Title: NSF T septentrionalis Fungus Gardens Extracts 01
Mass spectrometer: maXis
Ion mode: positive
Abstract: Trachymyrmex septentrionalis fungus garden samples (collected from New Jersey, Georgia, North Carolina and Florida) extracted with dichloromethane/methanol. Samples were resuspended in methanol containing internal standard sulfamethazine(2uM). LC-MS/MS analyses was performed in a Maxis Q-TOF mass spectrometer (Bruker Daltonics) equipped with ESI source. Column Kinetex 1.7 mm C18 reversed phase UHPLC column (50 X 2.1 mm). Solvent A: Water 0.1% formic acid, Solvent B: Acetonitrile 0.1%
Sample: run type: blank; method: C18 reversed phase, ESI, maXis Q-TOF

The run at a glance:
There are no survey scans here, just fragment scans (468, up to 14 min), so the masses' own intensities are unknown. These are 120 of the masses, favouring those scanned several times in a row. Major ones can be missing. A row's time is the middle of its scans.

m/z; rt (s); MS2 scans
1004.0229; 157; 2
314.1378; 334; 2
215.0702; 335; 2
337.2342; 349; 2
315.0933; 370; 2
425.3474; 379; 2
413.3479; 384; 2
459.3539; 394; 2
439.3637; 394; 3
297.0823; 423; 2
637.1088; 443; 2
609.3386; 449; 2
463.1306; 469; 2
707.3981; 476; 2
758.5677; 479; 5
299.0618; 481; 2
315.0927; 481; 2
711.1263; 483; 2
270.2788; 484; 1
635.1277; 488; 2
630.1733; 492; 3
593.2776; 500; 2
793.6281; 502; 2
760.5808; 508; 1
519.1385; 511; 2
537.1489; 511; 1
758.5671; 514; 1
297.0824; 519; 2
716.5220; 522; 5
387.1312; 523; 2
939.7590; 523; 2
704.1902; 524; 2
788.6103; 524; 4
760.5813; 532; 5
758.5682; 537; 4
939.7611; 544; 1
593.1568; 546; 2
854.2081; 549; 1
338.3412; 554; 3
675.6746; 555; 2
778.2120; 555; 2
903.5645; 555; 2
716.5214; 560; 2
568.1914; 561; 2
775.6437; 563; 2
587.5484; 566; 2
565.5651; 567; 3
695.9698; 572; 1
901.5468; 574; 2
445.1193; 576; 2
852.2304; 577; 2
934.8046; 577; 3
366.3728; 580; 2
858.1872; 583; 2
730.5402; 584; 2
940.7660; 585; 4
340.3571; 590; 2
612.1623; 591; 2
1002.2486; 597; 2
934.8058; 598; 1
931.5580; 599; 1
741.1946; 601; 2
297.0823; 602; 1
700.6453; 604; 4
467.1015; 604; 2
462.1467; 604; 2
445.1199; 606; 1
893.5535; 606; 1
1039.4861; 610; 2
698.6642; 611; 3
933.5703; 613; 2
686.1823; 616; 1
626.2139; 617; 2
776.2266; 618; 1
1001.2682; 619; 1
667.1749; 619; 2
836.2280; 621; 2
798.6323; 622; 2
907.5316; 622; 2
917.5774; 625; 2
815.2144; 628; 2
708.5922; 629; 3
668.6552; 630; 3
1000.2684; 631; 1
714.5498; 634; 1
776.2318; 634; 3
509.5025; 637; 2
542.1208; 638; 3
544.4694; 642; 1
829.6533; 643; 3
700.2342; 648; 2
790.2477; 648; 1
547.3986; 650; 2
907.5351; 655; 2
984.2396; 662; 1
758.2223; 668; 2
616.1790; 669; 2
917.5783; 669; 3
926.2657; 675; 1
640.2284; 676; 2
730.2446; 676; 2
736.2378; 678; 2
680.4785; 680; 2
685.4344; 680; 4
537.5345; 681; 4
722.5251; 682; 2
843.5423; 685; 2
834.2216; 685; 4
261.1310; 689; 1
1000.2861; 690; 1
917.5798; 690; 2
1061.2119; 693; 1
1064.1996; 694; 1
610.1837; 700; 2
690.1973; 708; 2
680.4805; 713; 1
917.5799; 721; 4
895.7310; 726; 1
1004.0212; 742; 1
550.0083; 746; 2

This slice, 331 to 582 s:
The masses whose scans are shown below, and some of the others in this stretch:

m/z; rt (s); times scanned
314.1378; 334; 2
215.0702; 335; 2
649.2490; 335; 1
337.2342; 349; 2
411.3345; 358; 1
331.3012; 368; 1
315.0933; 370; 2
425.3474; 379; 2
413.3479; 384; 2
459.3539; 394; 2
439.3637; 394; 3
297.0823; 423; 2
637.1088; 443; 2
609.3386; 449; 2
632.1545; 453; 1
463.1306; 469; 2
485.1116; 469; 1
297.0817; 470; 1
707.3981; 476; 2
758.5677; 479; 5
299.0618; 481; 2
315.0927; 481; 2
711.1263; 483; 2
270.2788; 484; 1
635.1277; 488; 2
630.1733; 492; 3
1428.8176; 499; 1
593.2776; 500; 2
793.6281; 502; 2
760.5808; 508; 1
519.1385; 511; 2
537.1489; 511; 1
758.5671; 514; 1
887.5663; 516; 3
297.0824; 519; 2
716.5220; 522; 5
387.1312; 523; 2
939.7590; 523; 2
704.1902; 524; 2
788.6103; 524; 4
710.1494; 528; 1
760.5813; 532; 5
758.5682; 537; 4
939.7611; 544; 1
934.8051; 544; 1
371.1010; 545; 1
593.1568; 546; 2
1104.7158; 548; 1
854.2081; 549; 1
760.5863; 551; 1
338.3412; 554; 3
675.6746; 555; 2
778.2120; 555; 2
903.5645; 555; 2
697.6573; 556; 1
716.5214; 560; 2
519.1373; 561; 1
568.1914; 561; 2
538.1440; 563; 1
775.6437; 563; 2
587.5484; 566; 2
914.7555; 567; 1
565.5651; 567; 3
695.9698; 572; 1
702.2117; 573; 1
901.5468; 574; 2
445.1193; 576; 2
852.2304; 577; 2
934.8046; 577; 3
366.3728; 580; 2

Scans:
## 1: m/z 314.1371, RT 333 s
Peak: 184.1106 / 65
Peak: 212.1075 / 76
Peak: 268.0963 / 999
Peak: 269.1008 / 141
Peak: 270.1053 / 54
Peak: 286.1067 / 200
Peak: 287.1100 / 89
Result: Likely Coumarin 314, CCOC(=O)c1cc2cc3c4c(c2oc1=O)CCCN4CCC3 (C18H19NO4, [M+H]+). Confidence 0.84. Likely class: Coumarins and derivatives. A better scan would help confirm this.
Peak formulas, by exact mass:
- 212.1075 = C14H14NO+
- 268.0963 = C16H14NO3+ (loss of C2H6O)
- 286.1067 = C16H16NO4+ (loss of C2H4)
Possible structures for C18H19NO4 [M+H]+ (probability):
- Coumarin 314, CCOC(=O)c1cc2cc3c4c(c2oc1=O)CCCN4CCC3, p=84%
- not listed, p=16%

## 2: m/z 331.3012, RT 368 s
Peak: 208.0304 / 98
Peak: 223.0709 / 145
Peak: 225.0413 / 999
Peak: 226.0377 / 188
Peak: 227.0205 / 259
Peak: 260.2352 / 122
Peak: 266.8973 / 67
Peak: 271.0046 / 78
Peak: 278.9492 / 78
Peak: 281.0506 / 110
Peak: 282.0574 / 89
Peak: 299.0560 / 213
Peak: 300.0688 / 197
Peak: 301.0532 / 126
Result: Reads as siloxane background ion. A better scan would help confirm this. Confidence 0.93.

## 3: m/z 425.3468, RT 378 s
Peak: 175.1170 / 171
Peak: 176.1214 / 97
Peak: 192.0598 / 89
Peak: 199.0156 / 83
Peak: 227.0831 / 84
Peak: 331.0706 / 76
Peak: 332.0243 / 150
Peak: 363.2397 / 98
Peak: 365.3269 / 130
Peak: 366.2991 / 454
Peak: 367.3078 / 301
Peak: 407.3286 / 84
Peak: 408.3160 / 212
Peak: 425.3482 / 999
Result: Composition C23H45N4O3+; not identified further. A better scan would help confirm this.

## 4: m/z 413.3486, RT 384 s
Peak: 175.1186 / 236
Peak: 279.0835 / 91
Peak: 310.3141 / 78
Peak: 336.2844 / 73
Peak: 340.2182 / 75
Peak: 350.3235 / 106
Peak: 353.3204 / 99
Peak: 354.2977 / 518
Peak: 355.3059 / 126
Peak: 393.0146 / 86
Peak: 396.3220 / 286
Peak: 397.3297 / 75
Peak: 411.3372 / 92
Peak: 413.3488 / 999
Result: Composition C22H45N4O3+; not identified further. A better scan would help confirm this. Confidence 0.95.
Peak formulas, by exact mass:
- 175.1186 = C6H15N4O2+
- 355.3059 = C19H39N4O2+ (loss of C3H6O)
- 396.3220 = C22H42N3O3+ (loss of NH3)
- 413.3488 = C22H45N4O3+ (precursor)

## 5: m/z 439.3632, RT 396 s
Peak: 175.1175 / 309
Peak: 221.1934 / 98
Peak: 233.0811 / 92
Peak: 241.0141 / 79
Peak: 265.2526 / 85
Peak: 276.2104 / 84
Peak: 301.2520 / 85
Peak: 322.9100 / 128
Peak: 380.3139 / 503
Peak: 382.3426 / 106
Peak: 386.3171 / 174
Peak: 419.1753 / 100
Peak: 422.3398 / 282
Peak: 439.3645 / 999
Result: Probably FA 18:1 amide of arginine, C24H46N4O3, as [M+H]+.

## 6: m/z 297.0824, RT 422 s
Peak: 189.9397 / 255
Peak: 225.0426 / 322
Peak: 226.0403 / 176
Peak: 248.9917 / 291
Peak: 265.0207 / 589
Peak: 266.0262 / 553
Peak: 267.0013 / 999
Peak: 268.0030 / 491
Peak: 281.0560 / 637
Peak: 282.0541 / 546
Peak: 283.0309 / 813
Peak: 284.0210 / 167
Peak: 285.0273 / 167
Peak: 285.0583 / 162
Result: Reads as siloxane background ion. A better scan would help confirm this. Confidence 0.93.

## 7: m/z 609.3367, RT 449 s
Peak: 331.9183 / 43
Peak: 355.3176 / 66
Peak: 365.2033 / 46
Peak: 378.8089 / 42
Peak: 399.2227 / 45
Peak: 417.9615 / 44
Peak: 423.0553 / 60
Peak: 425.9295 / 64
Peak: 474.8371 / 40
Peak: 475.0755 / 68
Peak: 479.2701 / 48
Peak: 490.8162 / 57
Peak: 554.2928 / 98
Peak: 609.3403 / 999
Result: Best ion formula, uncertain: C34H50NaO8+. This ion alone may not settle the call.

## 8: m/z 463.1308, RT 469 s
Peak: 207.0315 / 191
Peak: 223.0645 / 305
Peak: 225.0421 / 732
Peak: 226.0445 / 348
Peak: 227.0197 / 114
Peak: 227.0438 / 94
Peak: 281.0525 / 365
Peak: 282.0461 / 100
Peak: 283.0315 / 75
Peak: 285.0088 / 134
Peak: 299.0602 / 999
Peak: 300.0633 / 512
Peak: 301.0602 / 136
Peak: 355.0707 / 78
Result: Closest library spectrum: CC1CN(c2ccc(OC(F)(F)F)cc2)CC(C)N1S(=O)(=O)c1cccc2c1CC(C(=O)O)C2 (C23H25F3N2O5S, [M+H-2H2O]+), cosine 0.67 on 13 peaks; too weak to name it. Formula: undetermined.

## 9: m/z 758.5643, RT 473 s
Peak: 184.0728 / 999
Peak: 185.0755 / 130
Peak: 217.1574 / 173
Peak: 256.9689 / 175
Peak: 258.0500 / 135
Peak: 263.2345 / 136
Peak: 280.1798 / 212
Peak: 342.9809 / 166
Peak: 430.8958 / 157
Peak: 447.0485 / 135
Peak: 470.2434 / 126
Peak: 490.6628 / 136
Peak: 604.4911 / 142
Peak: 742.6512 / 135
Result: Level 3: PC 34:2 | C42H80NO8P | [M+H]+.
Peak formulas, by exact mass:
- 184.0728 = C5H15NO4P+
- 604.4911 = C37H66NO5+

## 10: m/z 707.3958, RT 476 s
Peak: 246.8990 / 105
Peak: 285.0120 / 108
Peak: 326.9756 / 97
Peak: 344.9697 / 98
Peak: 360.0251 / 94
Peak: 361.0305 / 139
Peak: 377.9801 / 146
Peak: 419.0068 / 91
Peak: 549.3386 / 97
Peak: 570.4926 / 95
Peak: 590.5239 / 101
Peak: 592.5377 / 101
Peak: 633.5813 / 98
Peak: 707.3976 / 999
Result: Best ion formula, uncertain: C36H60NaO12+. A better scan would help confirm this.

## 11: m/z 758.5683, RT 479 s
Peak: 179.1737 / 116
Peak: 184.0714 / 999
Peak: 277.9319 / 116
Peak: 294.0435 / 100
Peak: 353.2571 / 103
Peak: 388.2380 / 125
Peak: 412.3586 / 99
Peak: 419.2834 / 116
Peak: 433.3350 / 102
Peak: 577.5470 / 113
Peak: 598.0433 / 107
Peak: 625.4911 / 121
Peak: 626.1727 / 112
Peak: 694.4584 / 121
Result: Composition C42H81NO8P+; not identified further.

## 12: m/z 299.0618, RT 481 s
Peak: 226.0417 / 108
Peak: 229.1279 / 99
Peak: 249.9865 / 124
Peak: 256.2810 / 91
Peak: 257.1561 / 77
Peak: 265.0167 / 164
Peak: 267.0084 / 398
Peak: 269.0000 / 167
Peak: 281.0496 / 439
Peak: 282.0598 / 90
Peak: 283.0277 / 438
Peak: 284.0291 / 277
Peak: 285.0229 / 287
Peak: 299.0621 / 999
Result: Reads as metal adduct ion. A better scan would help confirm this. Confidence 0.73.

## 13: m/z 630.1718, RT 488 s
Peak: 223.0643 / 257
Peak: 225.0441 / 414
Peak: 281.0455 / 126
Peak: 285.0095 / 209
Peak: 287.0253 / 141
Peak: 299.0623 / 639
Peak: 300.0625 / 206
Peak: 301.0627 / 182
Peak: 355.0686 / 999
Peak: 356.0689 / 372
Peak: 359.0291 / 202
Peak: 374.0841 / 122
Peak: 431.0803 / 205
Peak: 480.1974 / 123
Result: Reads as siloxane background ion. Confidence 0.95.

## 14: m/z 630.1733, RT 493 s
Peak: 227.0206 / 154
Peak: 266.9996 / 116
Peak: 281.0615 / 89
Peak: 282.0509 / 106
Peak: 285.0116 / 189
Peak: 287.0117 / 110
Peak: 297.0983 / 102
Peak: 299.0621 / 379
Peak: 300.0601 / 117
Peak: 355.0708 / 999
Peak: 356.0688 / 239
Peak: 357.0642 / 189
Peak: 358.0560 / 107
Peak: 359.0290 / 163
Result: Reads as siloxane background ion. A better scan would help confirm this. Confidence 0.93.

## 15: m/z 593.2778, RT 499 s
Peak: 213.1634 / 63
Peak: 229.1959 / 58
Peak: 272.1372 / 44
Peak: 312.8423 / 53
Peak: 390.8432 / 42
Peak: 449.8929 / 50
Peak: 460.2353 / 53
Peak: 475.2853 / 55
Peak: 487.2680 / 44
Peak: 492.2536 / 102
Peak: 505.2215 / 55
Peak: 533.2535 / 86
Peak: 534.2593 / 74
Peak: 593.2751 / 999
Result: Best ion formula, uncertain: C35H37N4O5+. A better scan would help confirm this. Confidence 0.56.
Peak formulas, by exact mass:
- 213.1634 = C16H21+
- 229.1959 = C17H25+
- 272.1372 = C12H20N2O5+•
- 460.2353 = C28H32N2O4+•
- 475.2853 = C32H35N4+
- 492.2536 = C33H34NO3+
- 505.2215 = C31H29N4O3+ (loss of C4H8O2)
- 533.2535 = C33H33N4O3+ (loss of C2H4O2)
- 593.2751 = C35H37N4O5+ (precursor)

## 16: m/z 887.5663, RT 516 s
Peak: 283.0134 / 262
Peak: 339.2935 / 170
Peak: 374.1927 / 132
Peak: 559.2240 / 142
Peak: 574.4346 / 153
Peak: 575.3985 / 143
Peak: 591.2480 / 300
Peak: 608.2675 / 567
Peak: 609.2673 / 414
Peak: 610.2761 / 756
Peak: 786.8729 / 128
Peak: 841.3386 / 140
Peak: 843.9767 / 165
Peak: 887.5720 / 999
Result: Best ion formula, uncertain: C55H75N4O6+.

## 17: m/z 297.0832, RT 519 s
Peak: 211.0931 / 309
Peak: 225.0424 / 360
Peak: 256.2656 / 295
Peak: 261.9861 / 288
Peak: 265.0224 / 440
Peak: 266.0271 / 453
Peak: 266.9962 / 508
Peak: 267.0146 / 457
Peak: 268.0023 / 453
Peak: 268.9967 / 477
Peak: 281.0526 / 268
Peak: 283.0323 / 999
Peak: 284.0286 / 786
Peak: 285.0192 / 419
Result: Reads as siloxane background ion. A better scan would help confirm this. Confidence 0.92.

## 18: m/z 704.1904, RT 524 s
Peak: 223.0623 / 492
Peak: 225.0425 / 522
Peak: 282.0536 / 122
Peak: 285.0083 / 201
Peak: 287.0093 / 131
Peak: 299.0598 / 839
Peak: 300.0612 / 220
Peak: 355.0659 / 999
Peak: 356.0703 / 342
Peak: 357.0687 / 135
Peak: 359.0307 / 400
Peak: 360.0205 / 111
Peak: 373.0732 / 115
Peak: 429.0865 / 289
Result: Reads as siloxane background ion. Confidence 0.95.

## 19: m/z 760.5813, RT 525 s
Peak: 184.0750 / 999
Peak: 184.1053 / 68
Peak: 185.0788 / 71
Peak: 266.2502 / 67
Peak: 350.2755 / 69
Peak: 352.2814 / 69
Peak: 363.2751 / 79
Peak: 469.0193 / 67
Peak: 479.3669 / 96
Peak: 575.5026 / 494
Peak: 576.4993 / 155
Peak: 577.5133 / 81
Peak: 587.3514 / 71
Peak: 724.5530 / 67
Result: Tentatively the lipid PC 34:1 (C42H82NO8P, [M+H]+). Confidence 0.64.
Peak formulas, by exact mass:
- 184.0750 = C12H10NO+
- 575.5026 = C37H67O4+
- 576.4993 = C36H66NO4+

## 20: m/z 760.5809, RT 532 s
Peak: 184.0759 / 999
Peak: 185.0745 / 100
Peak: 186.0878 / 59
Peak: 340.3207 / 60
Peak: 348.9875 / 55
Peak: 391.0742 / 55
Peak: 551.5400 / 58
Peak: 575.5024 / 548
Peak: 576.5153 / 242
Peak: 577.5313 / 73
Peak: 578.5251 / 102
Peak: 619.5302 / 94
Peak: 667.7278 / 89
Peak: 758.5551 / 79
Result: Tentatively the lipid PC 34:1 (C42H82NO8P, [M+H]+). Confidence 0.57.
Peak formulas, by exact mass:
- 184.0759 = C12H10NO+
- 186.0878 = C5H17NO4P+
- 340.3207 = C21H42NO2+
- 551.5400 = C36H71O3+
- 575.5024 = C37H67O4+
- 576.5153 = C40H66NO+
- 578.5251 = C33H73NO4P+
- 619.5302 = C39H71O5+

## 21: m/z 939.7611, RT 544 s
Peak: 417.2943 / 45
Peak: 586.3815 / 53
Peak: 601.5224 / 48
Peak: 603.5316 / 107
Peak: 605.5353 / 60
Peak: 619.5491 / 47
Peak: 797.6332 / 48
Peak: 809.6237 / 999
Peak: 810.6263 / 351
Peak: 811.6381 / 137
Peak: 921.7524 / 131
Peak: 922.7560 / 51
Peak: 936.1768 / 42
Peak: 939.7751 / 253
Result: Best ion formula, uncertain: C57H104NaO8+.
Peak formulas, by exact mass:
- 605.5353 = C35H73O7+
- 619.5491 = C36H75O7+
- 809.6237 = C49H86NaO7+
- 811.6381 = C49H88NaO7+
- 921.7524 = C57H102NaO7+ (loss of H2O)

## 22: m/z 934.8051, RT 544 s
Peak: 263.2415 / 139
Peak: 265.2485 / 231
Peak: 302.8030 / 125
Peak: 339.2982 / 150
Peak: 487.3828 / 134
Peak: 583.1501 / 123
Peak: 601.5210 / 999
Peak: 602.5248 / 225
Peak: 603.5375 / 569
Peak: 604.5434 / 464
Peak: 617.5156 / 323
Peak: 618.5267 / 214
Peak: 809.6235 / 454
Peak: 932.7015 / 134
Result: Best ion formula, uncertain: C57H108NO8+.

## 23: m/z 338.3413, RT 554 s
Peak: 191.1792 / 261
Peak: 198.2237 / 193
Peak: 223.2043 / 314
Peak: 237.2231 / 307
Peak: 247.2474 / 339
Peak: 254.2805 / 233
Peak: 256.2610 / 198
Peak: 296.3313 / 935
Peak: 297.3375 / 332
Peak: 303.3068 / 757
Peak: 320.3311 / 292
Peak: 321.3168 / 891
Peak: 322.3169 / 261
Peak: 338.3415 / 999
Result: Composition C22H44NO+; not identified further.

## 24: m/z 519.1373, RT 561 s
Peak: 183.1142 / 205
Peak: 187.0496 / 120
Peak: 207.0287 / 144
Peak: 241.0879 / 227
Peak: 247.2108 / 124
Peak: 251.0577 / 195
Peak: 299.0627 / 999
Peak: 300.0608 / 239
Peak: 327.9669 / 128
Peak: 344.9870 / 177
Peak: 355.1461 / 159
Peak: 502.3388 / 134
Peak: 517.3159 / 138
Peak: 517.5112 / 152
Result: Reads as siloxane background ion. A better scan would help confirm this. Confidence 0.93.

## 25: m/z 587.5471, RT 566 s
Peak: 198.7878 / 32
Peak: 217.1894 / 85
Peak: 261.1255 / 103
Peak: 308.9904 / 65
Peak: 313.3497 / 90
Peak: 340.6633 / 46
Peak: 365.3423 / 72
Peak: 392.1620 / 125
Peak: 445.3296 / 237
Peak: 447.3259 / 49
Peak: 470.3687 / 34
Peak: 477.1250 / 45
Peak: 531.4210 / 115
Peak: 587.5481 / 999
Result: Best ion formula, uncertain: C36H72N2NaO2+. This ion alone may not settle the call.

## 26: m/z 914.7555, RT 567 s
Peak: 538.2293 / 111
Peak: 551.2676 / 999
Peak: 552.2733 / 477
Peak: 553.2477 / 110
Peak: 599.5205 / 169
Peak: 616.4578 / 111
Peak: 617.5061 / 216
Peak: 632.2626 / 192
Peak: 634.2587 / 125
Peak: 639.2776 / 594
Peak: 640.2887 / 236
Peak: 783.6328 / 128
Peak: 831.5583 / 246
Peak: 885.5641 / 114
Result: Best ion formula, uncertain: C53H105NO8P+. Some main peaks are unassigned, so the spectrum may be mixed.

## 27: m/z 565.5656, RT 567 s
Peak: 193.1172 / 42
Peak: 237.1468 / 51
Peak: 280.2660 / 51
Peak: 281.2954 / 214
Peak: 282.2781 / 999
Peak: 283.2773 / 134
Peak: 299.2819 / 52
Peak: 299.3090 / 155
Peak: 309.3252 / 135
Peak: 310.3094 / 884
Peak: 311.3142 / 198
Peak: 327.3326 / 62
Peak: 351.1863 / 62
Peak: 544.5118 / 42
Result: Likely N-[2-(hexadecanoylamino)ethyl]octadecanamide, CCCCCCCCCCCCCCCCCC(=O)NCCNC(=O)CCCCCCCCCCCCCCC or a close isomer (C36H72N2O2, [M+H]+). Confidence 0.73. Likely class: Fatty Acyls. A better scan would help confirm this.
Peak formulas, by exact mass:
- 281.2954 = C18H37N2+
- 282.2781 = C18H36NO+
- 309.3252 = C20H41N2+
- 310.3094 = C20H40NO+

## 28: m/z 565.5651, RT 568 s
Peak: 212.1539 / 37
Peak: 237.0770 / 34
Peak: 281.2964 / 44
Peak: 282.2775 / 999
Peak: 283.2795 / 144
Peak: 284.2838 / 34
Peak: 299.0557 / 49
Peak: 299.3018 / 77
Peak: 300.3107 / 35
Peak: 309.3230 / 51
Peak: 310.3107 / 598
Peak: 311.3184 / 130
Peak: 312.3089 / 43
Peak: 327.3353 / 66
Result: Composition C36H73N2O2+; not identified further.

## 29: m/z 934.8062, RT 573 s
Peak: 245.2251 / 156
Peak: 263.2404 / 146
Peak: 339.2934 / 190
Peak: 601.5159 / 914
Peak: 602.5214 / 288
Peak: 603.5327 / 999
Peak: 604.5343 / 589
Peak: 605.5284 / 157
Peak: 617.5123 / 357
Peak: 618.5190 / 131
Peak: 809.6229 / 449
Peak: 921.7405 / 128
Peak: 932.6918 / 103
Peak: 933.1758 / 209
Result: Best ion formula, uncertain: C57H108NO8+.
Peak formulas, by exact mass:
- 245.2251 = C18H29+
- 601.5159 = C39H69O4+
- 603.5327 = C39H71O4+
- 617.5123 = C39H69O5+
- 618.5190 = C39H70O5+•

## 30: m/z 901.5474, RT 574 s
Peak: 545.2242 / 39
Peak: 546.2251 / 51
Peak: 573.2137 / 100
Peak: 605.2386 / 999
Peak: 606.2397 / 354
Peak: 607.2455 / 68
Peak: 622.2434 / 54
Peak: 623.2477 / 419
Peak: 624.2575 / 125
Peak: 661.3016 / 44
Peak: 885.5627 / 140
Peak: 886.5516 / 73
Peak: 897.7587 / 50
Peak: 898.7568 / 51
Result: C55H73N4O7+; most likely C55H72N4O7 as [M+H]+. No structure assigned. Confidence 0.82. Likely class: Tetrapyrroles and derivatives.
Peak formulas, by exact mass:
- 573.2137 = C34H29N4O5+
- 605.2386 = C35H33N4O6+
- 623.2477 = C35H35N4O7+
- 624.2575 = C35H36N4O7+•
- 661.3016 = C39H41N4O6+
Possible structures for C55H72N4O7 [M+H]+ (probability):
- C=Cc1c(C)c2cc3nc(c4c5[nH]c(cc6nc(cc1[nH]2)C(C=O)=C6CC)c(C)c5C(=O)C4(O)C(=O)OC)C(CCC(=O)OCC=C(C)CCCC(C)CCCC(C)CCCC(C)C)C3C, p=27%
- C=CC1=C(C)C2=NC1=CC1=NC(=CC3=NC4=C(C5=NC(=C2)C(C)C5CCC(=O)OCC=C(C)CCCC(C)CCCC(C)CCCC(C)C)C2(C(=O)OC)OOC2(O)C4=C3C)C(CC)=C1C, p=4%
- not listed, p=69%

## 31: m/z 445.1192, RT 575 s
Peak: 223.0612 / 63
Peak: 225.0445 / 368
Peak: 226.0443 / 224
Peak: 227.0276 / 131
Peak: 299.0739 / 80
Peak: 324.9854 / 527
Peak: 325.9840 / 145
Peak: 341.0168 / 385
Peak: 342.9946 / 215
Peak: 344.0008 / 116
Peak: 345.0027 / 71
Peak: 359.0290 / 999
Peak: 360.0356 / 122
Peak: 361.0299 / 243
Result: Reads as siloxane background ion. Confidence 0.95.

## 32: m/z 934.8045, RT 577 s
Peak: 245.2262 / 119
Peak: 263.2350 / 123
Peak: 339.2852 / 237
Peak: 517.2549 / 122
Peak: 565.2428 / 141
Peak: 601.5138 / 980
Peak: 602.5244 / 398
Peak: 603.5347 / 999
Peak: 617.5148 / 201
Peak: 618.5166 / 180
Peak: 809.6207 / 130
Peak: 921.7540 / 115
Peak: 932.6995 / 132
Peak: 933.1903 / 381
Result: Best ion formula, uncertain: C57H108NO8+.

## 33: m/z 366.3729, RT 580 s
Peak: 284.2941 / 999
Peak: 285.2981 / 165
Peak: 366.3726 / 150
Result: [M+H]+ of C24H47NO; a weak lead is N-cyclohexyloctadecanamide, CCCCCCCCCCCCCCCCCC(=O)NC1CCCCC1 or something close to it. Confidence 0.66.
Peak formulas, by exact mass:
- 284.2941 = C18H38NO+ (loss of C6H10)
- 366.3726 = C24H48NO+ (precursor)

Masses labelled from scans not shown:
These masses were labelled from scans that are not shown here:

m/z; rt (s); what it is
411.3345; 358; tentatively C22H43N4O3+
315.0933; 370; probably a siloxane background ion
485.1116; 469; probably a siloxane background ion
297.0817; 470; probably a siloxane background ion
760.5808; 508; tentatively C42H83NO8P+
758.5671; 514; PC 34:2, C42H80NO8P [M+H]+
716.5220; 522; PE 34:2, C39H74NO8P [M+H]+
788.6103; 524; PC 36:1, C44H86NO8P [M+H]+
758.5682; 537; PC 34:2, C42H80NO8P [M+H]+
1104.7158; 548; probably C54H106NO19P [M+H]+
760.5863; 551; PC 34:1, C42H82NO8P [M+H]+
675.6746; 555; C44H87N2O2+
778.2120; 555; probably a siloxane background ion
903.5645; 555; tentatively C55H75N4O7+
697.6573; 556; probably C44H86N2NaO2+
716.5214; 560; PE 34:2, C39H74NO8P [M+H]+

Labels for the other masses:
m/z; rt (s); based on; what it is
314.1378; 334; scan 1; likely Coumarin 314, C18H19NO4 [M+H]+, usually a lab contaminant
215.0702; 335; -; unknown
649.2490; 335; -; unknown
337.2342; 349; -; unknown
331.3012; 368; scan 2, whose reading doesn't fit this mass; unknown
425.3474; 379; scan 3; probably C23H45N4O3+
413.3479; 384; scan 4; probably C22H45N4O3+
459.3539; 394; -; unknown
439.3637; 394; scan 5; likely FA 18:1 amide of arginine, C24H46N4O3 [M+H]+
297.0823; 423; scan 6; probably a siloxane background ion
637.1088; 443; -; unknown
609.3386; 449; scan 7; tentatively C34H50NaO8+
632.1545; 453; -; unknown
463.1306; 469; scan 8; unknown
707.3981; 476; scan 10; tentatively C36H60NaO12+
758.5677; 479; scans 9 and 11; PC 34:2, C42H80NO8P [M+H]+
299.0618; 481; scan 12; probably a metal adduct ion
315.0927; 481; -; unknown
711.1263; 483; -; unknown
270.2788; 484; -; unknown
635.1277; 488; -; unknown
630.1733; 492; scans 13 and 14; probably a siloxane background ion
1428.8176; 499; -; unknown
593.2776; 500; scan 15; tentatively C35H37N4O5+
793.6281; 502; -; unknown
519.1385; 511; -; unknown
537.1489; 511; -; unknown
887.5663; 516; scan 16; tentatively C55H75N4O6+
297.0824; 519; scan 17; probably a siloxane background ion
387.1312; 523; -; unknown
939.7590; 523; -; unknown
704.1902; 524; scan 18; probably a siloxane background ion
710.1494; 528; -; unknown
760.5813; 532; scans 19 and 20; tentatively PC 34:1, C42H82NO8P [M+H]+
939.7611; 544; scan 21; tentatively C57H104NaO8+
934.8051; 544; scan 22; tentatively C57H108NO8+
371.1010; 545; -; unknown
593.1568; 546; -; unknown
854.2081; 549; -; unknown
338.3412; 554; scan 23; probably C22H44NO+
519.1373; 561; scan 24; probably a siloxane background ion
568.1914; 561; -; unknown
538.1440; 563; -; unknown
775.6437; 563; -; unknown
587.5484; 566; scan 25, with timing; probably [M+Na]+ of the molecule that gives 565.5651 (likely N-[2-(hexadecanoylamino)ethyl]octadecanamide or an isomer), usually a lab contaminant
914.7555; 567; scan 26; tentatively C53H105NO8P+ (the spectrum may be mixed)
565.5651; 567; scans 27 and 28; likely N-[2-(hexadecanoylamino)ethyl]octadecanamide or an isomer, C36H72N2O2 [M+H]+, usually a lab contaminant
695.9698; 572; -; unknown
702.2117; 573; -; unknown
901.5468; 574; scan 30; probably C55H72N4O7 [M+H]+
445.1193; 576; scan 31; probably a siloxane background ion
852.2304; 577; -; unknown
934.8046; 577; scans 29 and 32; tentatively C57H108NO8+
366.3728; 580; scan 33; tentatively N-cyclohexyloctadecanamide or an isomer, C24H47NO [M+H]+, usually a lab contaminant

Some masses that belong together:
- At 567 s, 2 masses probably come from one molecule, likely N-[2-(hexadecanoylamino)ethyl]octadecanamide or an isomer (C36H72N2O2), usually a lab contaminant: 565.5651 [M+H]+ and 587.5484 [M+Na]+.